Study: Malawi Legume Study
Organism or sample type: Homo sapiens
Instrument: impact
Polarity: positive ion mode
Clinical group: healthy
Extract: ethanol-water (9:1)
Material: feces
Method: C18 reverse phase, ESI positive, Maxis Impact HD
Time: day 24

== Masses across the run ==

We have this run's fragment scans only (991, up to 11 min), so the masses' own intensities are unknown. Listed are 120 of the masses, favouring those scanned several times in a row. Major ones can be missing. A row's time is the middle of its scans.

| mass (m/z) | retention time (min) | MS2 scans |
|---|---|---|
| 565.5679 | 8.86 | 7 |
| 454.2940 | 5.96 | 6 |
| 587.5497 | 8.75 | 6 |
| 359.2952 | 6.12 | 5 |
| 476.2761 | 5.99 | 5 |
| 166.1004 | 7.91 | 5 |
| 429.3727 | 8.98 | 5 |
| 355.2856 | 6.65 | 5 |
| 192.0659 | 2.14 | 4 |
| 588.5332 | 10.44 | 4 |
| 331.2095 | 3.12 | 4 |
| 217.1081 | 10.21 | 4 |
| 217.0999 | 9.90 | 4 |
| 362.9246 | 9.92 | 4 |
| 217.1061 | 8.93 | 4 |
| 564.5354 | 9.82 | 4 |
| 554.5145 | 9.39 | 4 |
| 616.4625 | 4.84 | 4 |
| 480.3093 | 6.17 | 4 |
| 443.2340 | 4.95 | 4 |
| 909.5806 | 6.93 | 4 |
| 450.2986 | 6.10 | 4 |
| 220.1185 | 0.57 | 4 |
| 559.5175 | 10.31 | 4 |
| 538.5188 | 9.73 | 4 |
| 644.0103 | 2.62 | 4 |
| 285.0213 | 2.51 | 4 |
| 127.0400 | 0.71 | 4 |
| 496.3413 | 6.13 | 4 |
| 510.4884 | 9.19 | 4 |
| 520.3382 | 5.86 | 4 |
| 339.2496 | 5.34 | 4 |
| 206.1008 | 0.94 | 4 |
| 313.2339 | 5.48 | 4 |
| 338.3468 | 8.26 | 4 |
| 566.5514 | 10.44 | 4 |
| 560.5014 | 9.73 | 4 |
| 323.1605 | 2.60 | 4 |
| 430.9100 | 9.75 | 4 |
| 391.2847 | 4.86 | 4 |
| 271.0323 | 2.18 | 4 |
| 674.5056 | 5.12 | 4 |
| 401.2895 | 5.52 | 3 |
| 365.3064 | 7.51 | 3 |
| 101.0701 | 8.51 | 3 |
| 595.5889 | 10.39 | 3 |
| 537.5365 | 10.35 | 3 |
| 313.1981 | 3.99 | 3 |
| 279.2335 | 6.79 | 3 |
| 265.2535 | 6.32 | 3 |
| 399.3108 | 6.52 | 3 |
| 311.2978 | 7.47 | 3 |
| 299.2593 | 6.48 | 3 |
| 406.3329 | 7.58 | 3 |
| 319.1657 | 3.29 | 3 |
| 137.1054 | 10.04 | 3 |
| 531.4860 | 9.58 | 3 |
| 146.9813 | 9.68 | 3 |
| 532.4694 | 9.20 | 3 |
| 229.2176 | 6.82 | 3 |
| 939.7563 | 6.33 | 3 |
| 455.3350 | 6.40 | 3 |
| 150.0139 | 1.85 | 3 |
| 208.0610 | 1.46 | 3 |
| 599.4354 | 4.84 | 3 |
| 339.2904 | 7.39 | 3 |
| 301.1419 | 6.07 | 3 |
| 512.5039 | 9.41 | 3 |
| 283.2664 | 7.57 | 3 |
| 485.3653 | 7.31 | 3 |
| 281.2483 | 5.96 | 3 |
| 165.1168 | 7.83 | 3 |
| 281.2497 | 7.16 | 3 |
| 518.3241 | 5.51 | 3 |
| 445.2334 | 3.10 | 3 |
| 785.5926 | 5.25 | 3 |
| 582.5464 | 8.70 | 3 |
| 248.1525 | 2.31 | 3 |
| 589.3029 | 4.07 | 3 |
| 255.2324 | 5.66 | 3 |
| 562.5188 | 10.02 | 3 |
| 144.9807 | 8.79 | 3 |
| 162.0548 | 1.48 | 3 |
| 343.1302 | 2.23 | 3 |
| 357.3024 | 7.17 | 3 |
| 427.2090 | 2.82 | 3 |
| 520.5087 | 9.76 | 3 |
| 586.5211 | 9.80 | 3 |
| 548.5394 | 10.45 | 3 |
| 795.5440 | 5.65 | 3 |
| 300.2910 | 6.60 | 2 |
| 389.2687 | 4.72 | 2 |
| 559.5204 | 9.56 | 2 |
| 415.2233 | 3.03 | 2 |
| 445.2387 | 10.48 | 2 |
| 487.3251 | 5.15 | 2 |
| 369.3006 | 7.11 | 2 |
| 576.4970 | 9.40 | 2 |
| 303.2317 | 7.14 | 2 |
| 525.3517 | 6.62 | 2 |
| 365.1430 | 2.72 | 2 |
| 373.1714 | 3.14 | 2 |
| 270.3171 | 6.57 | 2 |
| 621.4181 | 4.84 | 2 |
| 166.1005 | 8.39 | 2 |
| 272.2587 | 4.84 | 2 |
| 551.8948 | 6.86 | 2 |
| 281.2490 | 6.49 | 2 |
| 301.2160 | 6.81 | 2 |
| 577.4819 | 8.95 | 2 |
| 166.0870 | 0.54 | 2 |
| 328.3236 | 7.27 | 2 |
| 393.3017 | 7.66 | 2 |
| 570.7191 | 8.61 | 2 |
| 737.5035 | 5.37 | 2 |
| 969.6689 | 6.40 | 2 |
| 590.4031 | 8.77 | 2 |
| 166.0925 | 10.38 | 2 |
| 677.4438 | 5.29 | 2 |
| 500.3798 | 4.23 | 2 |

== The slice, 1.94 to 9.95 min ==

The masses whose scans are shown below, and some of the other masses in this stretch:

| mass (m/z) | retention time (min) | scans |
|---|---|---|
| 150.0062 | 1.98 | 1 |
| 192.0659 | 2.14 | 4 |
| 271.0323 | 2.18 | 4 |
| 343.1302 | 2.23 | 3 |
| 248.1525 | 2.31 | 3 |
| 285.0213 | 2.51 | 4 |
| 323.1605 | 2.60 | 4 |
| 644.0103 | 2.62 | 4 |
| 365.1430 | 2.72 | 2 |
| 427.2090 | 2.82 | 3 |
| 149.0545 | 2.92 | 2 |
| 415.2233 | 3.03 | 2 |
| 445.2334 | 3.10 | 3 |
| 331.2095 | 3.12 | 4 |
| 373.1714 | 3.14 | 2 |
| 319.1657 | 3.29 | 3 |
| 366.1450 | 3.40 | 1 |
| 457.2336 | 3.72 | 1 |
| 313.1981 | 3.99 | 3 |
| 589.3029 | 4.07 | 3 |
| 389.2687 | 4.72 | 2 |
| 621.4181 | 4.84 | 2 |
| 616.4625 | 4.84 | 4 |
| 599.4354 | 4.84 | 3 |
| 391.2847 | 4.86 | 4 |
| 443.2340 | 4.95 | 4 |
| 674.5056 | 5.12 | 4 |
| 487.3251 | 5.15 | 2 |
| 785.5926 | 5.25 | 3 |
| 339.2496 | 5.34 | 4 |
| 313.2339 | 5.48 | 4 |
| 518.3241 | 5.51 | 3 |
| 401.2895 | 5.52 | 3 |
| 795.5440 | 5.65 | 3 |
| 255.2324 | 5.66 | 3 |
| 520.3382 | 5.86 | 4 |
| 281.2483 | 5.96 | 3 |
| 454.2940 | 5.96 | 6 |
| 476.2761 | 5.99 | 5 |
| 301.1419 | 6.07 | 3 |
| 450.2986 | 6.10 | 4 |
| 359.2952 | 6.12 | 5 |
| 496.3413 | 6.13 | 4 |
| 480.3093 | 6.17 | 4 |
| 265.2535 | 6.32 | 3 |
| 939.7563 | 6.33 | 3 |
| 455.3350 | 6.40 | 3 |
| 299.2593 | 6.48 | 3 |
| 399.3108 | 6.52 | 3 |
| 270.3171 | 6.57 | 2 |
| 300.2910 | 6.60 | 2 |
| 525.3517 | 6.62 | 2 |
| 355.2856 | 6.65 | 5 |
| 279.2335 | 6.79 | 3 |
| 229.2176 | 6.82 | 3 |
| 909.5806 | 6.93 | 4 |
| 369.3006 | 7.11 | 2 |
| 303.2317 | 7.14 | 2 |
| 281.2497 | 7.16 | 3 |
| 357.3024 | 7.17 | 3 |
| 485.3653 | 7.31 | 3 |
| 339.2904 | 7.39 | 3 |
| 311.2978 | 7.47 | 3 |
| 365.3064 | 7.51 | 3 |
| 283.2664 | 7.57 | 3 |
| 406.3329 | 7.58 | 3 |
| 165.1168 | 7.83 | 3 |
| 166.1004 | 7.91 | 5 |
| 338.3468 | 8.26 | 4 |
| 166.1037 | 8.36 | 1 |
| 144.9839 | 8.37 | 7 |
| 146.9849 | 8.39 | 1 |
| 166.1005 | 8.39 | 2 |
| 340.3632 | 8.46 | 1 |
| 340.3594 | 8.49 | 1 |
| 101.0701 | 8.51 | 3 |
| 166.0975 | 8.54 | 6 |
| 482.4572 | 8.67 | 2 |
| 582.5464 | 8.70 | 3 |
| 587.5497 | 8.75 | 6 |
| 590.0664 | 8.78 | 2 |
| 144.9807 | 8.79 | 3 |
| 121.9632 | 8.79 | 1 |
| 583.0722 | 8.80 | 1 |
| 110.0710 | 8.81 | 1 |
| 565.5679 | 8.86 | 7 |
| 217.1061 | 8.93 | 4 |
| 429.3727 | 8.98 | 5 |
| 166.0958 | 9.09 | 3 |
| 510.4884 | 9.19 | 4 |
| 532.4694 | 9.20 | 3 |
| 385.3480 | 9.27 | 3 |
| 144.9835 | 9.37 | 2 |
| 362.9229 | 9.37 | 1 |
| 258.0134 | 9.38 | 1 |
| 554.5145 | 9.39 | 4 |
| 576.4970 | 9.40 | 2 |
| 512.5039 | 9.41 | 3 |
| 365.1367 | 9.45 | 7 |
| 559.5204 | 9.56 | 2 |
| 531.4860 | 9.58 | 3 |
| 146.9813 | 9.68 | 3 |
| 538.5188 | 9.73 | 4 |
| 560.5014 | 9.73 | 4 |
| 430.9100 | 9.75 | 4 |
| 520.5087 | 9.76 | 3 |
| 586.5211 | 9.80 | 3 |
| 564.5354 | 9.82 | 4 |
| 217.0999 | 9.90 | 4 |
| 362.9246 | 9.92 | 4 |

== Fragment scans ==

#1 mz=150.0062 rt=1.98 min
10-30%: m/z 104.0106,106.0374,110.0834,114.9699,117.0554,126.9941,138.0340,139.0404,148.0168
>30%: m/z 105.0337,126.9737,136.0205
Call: Losses from the precursor: H2O + NH3 to 114.9699. No formula scored well. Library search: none.

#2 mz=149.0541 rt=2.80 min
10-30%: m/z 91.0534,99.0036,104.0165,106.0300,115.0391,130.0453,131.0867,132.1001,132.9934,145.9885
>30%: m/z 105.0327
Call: No formula scored well. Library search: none.

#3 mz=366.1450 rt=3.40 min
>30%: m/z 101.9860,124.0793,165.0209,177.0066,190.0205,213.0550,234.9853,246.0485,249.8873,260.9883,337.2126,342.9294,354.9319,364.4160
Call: Best ion formula, uncertain: C20H20N3O4+.

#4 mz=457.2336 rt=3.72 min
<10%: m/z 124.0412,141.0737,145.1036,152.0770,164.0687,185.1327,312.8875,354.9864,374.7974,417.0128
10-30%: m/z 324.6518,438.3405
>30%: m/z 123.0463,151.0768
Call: Best ion formula, uncertain: C25H33N2O6+.

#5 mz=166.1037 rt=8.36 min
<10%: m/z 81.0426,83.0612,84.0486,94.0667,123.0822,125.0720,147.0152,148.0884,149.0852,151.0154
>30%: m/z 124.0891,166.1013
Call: No formula scored well. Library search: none.

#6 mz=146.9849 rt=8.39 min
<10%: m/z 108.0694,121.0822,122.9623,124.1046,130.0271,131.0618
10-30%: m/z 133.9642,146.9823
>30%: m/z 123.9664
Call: Reads as inorganic or metal-containing ion.

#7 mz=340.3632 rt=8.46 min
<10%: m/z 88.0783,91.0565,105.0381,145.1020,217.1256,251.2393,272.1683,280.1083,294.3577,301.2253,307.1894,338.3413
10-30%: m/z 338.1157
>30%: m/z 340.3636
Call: Losses from the precursor: CH2O2 to 294.3577. No formula scored well. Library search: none.

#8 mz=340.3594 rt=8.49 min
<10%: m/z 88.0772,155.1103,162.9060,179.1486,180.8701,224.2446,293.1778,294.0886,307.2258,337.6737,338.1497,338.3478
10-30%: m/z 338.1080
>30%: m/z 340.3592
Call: Best ion formula, uncertain: C22H46NO+. This scan alone may not settle the call.

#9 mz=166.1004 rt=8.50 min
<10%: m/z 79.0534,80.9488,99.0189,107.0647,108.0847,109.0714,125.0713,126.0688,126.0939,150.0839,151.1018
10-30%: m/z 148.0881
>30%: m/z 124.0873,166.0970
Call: Ion C8H12N3O+, likely [M+H]+ of C8H11N3O; structure open.
Ranked candidates for C8H11N3O [M+H]+:
- CC(=O)Nc1ccc(C)c(N)n1 (in silico) 0.08
- N-(2,4-diaminophenyl)acetamide, CC(=O)Nc1ccc(N)cc1N 0.08
- CC(=O)Nc1nc(N)ccc1C (in silico) 0.04
- CC(=O)Nc1cc(C)cc(N)n1 (in silico) 0.04
- other 0.76
Peak assignments:
- 124.0873: C6H10N3+ (C2H2O lost)
- 125.0713: C6H9N2O+ (C2H3N lost)
- 148.0881: C8H10N3+ (H2O lost)
- 166.0970: C8H12N3O+ (precursor)

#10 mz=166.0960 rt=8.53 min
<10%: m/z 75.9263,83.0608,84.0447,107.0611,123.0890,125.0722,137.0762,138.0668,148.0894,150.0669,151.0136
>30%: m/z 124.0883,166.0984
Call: Ion C8H12N3O+, likely [M+H]+ of C8H11N3O; structure open.

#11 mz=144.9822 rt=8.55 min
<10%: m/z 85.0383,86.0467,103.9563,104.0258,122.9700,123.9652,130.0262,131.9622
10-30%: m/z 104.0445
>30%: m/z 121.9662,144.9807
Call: Reads as inorganic or metal-containing ion.

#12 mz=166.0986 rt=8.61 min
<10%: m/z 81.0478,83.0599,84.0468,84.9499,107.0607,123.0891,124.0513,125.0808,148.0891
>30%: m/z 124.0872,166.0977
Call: Losses from the precursor: C2H2O to 124.0872. Ranked ion formulas (unconfirmed): C8H12N3O+, score 0.13. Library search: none.

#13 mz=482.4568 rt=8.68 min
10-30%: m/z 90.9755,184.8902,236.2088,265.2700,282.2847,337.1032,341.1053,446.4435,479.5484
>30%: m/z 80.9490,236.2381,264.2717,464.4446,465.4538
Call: Best ion formula, uncertain: C30H60NO3+. This ion alone may not settle the call. Much of the strong signal is not assigned to this ion.

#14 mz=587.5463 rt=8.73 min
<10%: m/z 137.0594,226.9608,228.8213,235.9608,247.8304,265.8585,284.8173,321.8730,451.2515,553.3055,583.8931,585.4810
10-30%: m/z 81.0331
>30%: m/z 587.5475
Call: Best ion formula, uncertain: C36H72N2NaO2+. This ion alone may not settle the call.

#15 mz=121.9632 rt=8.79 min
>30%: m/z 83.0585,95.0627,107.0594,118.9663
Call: Reads as inorganic or metal-containing ion. This scan alone may not settle the call.

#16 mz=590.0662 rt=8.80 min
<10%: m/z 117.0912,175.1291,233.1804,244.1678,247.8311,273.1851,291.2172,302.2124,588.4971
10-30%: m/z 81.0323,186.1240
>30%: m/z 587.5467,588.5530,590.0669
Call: Reads as inorganic or metal-containing ion.

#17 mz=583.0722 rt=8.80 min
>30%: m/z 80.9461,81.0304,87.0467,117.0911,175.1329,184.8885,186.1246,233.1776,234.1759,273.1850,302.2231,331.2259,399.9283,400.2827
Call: Reads as inorganic or metal-containing ion. This scan alone may not settle the call.

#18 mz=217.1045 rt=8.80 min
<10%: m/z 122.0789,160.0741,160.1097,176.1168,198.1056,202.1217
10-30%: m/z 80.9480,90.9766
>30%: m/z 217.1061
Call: Reads as inorganic or metal-containing ion. This scan alone may not settle the call.

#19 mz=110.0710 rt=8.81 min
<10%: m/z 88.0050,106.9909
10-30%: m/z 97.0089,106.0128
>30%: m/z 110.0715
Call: Ion C5H8N3+, likely [M+H]+ of C5H7N3; structure open.

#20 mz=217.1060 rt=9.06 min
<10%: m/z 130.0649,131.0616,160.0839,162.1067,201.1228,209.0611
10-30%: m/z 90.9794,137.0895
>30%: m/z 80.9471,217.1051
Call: Reads as inorganic or metal-containing ion. This scan alone may not settle the call.

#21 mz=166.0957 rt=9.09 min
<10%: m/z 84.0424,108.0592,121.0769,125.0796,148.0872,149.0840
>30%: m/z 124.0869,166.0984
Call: Ion C8H12N3O+, likely [M+H]+ of C8H11N3O; structure open.
Ranked candidates for C8H11N3O [M+H]+:
- CC(=O)Nc1ccc(C)c(N)n1 (in silico) 0.08
- CC(=O)Nc1cc(C)cc(N)n1 (in silico) 0.04
- CC(=O)Nc1nc(N)ccc1C (in silico) 0.03
- other 0.85
Peak assignments:
- 124.0869: C6H10N3+ (C2H2O lost)
- 148.0872: C8H10N3+ (H2O lost)
- 166.0984: C8H12N3O+ (precursor)

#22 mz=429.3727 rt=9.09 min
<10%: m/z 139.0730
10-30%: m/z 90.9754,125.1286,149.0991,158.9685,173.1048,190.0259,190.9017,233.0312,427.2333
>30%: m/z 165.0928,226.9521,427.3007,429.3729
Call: Best ion formula, uncertain: C29H49O2+. Much of the strong signal is not assigned to this ion.

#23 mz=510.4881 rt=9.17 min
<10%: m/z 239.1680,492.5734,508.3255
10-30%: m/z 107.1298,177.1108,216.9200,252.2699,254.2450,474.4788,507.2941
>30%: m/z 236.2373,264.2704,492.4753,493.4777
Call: Ion C32H64NO3+, likely [M+H]+ of C32H63NO3; structure open.
Peak assignments:
- 236.2373: C16H30N+
- 252.2699: C17H34N+
- 264.2704: C18H34N+
- 492.4753: C32H62NO2+ (H2O lost)

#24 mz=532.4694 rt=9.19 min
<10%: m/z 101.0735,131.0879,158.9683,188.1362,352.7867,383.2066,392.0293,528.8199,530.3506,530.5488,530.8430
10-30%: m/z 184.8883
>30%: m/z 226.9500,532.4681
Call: Appears at about the same time as scan 23, and the two masses fit one molecule, C32H63NO3, as [M+H]+ there and [M+Na]+ here. That would make the ion C32H63NNaO3+.

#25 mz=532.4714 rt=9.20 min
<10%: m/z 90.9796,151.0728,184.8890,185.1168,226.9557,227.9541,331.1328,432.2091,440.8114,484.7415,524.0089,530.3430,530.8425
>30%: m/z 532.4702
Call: Appears at about the same time as scan 23, and together they fit one molecule, C32H63NO3, as [M+H]+ there and [M+Na]+ here. That would make the ion C32H63NNaO3+.

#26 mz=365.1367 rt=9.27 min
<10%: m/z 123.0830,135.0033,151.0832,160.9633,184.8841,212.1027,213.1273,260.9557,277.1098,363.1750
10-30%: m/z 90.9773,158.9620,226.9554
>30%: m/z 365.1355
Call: Best ion formula, uncertain: C20H22NaO5+. This scan alone may not settle the call.

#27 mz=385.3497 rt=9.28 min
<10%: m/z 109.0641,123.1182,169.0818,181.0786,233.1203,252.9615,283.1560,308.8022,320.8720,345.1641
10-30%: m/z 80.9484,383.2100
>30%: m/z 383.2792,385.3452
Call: The ion is C27H45O+. This scan alone may not settle the call.

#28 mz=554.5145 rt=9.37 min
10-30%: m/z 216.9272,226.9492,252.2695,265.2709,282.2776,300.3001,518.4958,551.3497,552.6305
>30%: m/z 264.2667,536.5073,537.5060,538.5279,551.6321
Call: Ion C34H68NO4+, likely [M+H]+ of C34H67NO4; structure open.

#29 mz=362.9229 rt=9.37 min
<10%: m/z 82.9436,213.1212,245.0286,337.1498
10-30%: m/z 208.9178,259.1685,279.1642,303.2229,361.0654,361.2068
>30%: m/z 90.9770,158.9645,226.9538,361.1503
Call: Reads as salt cluster ion.

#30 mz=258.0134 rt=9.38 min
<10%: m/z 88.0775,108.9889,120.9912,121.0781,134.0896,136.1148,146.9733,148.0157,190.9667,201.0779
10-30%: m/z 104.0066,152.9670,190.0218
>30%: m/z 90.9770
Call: Reads as inorganic or metal-containing ion.

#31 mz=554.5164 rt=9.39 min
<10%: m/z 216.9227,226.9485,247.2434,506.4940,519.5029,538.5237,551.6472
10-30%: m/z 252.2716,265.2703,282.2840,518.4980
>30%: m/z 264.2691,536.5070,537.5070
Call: Ion C34H68NO4+, likely [M+H]+ of C34H67NO4; structure open. This scan alone may not settle the call.
Peak assignments:
- 247.2434: C18H31+
- 264.2691: C18H34N+
- 506.4940: C33H64NO2+ (CH4O2 lost)
- 536.5070: C34H66NO3+ (H2O lost)

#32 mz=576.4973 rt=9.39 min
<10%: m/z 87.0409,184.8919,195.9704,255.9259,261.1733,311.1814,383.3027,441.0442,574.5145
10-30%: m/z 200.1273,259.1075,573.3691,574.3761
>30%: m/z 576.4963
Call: Comes out with scan 28, and the two masses fit one molecule, C34H67NO4, as [M+H]+ there and [M+Na]+ here. The ion is then C34H67NNaO4+.

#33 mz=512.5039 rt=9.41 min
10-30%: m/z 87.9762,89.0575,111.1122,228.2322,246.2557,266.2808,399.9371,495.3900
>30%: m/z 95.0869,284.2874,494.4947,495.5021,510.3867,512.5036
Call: The ion is C32H66NO3+. Much of the strong signal is not assigned to this ion.

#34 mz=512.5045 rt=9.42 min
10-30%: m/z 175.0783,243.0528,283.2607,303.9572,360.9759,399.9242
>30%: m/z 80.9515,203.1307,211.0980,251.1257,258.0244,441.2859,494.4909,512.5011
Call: Best ion formula, uncertain: C32H66NO3+. Much of the strong signal is not assigned to this ion.

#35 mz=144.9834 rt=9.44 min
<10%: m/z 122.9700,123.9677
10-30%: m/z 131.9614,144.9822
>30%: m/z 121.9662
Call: Best ion formula, uncertain: C5H2N2NaS+. The call may need more than this one scan. Much of the strong signal is not assigned to this ion.

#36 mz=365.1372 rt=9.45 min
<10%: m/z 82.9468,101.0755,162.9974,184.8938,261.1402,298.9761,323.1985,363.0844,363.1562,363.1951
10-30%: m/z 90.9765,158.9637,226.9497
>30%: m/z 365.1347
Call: Best ion formula, uncertain: C20H22NaO5+. This scan alone may not settle the call.

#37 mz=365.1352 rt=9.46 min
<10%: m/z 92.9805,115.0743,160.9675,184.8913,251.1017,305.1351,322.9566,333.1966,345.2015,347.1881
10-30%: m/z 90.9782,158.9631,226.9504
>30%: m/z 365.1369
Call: Best ion formula, uncertain: C20H22NaO5+. This scan alone may not settle the call.

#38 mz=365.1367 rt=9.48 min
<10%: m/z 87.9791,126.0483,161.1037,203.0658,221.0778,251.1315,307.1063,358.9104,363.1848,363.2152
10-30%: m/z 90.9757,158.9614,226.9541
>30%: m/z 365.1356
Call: Best ion formula, uncertain: C20H22NaO5+. This scan alone may not settle the call.

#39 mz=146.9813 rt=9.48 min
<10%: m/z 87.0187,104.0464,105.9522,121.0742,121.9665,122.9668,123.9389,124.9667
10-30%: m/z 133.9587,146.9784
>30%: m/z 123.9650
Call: Reads as inorganic or metal-containing ion.

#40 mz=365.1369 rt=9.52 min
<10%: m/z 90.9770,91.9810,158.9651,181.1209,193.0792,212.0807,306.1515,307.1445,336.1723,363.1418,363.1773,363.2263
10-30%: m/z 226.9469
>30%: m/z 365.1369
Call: Best ion formula, uncertain: C20H22NaO5+. This scan alone may not settle the call.

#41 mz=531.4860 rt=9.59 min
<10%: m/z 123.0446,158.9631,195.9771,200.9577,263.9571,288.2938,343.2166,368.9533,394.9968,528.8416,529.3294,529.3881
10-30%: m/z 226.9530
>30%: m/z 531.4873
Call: The ion is C32H64N2NaO2+. This ion alone may not settle the call.

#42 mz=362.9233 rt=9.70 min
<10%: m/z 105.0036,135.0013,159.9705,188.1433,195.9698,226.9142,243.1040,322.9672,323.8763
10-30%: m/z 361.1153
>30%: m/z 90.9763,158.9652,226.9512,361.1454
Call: Reads as salt cluster ion.

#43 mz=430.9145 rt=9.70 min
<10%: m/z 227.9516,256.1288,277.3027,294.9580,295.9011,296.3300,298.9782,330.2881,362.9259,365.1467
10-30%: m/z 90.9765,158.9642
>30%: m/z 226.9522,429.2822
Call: Reads as salt cluster ion. This scan alone may not settle the call.

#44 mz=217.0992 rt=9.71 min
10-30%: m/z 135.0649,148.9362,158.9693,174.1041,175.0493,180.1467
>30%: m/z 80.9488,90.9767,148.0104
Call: Reads as inorganic or metal-containing ion. This scan alone may not settle the call.

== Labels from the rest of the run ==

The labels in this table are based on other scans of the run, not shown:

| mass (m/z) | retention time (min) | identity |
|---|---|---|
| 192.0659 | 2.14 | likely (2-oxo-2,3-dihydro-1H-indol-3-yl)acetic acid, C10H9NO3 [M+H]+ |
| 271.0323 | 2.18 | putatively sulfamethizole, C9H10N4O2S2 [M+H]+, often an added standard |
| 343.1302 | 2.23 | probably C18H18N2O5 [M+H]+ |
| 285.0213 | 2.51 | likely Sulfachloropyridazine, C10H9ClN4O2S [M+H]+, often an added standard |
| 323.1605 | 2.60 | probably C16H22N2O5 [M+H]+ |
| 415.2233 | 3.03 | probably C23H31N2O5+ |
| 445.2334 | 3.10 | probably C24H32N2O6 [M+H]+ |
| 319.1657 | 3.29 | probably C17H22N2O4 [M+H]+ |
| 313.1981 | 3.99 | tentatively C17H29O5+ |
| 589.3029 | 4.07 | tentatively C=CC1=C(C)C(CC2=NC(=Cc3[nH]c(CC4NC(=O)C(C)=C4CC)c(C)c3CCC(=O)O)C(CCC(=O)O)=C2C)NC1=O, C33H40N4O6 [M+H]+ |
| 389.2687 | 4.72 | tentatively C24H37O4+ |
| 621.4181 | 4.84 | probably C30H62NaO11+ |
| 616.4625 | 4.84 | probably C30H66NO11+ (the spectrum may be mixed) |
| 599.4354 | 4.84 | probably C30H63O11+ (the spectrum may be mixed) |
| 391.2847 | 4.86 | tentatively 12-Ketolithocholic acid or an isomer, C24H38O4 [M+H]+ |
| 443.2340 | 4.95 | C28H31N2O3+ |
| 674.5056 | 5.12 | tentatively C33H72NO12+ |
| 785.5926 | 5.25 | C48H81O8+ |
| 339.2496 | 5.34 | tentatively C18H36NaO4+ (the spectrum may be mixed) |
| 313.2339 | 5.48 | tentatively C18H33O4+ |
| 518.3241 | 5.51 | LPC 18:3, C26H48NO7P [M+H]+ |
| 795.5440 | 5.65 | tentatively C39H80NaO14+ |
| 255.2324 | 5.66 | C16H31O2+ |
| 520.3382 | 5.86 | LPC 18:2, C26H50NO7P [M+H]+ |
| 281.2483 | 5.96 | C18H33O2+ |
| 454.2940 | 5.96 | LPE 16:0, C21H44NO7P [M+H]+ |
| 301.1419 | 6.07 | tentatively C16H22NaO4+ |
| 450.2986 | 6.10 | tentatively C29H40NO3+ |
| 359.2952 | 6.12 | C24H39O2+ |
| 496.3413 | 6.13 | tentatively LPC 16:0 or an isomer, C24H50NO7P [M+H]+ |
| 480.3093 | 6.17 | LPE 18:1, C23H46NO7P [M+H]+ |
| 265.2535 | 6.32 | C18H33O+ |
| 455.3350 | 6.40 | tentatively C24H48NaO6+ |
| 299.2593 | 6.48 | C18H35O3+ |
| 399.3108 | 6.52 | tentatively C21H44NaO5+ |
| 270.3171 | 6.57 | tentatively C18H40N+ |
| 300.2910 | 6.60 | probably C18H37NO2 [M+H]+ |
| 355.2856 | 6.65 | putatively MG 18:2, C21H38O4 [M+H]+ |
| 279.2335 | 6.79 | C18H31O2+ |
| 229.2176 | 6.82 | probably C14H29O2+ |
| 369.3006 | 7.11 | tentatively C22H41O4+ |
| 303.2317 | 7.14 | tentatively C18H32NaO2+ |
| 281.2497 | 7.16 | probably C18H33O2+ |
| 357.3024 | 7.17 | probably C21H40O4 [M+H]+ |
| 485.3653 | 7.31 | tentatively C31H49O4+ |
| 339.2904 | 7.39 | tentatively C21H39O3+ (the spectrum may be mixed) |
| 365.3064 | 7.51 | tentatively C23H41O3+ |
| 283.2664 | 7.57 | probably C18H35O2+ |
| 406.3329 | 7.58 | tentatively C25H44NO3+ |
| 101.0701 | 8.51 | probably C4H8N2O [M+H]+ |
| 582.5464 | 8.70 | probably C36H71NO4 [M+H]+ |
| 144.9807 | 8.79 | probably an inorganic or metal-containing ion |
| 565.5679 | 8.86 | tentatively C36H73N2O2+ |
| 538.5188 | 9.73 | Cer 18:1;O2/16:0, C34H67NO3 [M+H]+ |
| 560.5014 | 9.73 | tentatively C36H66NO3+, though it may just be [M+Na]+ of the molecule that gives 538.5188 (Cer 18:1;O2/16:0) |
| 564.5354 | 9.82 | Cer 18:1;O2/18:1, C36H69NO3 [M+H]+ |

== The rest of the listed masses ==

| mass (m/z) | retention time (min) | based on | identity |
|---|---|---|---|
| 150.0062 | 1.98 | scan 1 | unassigned |
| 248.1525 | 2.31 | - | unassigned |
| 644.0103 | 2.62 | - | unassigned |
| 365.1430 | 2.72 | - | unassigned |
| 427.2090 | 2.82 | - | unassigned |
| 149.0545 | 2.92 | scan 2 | unassigned |
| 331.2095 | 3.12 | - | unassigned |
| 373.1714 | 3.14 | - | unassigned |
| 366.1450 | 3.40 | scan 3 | tentatively C20H20N3O4+ |
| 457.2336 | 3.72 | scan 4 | tentatively C25H33N2O6+ |
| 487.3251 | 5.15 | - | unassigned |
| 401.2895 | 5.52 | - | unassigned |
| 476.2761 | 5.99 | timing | probably [M+Na]+ of the molecule that gives 454.2940 (LPE 16:0) |
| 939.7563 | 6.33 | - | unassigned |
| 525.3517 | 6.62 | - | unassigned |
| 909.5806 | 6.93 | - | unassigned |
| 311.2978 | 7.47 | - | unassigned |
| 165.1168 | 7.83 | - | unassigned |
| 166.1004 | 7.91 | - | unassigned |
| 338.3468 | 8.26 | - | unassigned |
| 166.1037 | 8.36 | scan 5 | unassigned |
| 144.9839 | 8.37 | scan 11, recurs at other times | probably an inorganic or metal-containing ion (perhaps background, or a peak's tail) |
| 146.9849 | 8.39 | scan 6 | probably an inorganic or metal-containing ion |
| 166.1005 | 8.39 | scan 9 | probably C8H11N3O [M+H]+ |
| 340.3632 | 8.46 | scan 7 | unassigned |
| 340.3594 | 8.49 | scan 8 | tentatively C22H46NO+ |
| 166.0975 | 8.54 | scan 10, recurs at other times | probably C8H11N3O [M+H]+ (perhaps background, or a peak's tail) |
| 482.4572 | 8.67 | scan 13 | tentatively C30H60NO3+ (the spectrum may be mixed) |
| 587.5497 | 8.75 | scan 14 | tentatively C36H72N2NaO2+ |
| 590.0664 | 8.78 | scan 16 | probably an inorganic or metal-containing ion |
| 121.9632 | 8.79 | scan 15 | probably an inorganic or metal-containing ion |
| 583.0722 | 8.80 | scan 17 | probably an inorganic or metal-containing ion |
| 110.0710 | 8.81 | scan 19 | probably C5H7N3 [M+H]+ |
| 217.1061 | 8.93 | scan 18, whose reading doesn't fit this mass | unassigned |
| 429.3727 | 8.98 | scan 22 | tentatively C29H49O2+ (the spectrum may be mixed) |
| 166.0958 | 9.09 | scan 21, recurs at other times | probably C8H11N3O [M+H]+ (perhaps background, or a peak's tail) |
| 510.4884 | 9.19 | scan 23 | probably C32H63NO3 [M+H]+ |
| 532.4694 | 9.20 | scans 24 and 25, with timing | probably [M+Na]+ of the molecule that gives 510.4884 (C32H63NO3) |
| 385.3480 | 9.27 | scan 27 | probably C27H45O+ |
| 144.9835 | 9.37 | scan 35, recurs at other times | tentatively C5H2N2NaS+ (the spectrum may be mixed) (perhaps background, or a peak's tail) |
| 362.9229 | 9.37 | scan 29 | probably a salt cluster ion |
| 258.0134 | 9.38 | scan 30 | probably an inorganic or metal-containing ion |
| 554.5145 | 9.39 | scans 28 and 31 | probably C34H67NO4 [M+H]+ |
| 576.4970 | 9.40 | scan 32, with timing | probably [M+Na]+ of the molecule that gives 554.5145 (C34H67NO4) |
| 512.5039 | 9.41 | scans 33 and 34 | probably C32H66NO3+ (the spectrum may be mixed) |
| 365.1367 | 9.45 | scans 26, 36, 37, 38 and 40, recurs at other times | tentatively C20H22NaO5+ (perhaps background, or a peak's tail) |
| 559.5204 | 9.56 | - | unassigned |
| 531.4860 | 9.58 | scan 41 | probably C32H64N2NaO2+ |
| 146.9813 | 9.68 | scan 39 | probably an inorganic or metal-containing ion |
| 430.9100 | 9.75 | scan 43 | probably a salt cluster ion |
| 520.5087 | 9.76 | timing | probably [M+H-H2O]+ of the molecule that gives 538.5188 (Cer 18:1;O2/16:0) |
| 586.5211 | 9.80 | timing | probably [M+Na]+ of the molecule that gives 564.5354 (Cer 18:1;O2/18:1) |
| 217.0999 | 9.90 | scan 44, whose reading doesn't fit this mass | unassigned |
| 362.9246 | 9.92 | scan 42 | probably a salt cluster ion |

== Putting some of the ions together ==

- At 5.96 min, 2 masses probably come from one molecule, LPE 16:0 (C21H44NO7P): 454.2940 [M+H]+ and 476.2761 [M+Na]+.
- At 9.19 min, 2 masses probably come from one molecule, C32H63NO3: 510.4884 [M+H]+ and 532.4694 [M+Na]+.
- At 9.39 min, 2 masses probably come from one molecule, C34H67NO4: 554.5145 [M+H]+ and 576.4970 [M+Na]+.
- At 9.73 min, 2 masses probably come from one molecule, Cer 18:1;O2/16:0 (C34H67NO3): 538.5188 [M+H]+ and 520.5087 [M+H-H2O]+.
- At 9.82 min, 2 masses probably come from one molecule, Cer 18:1;O2/18:1 (C36H69NO3): 564.5354 [M+H]+ and 586.5211 [M+Na]+.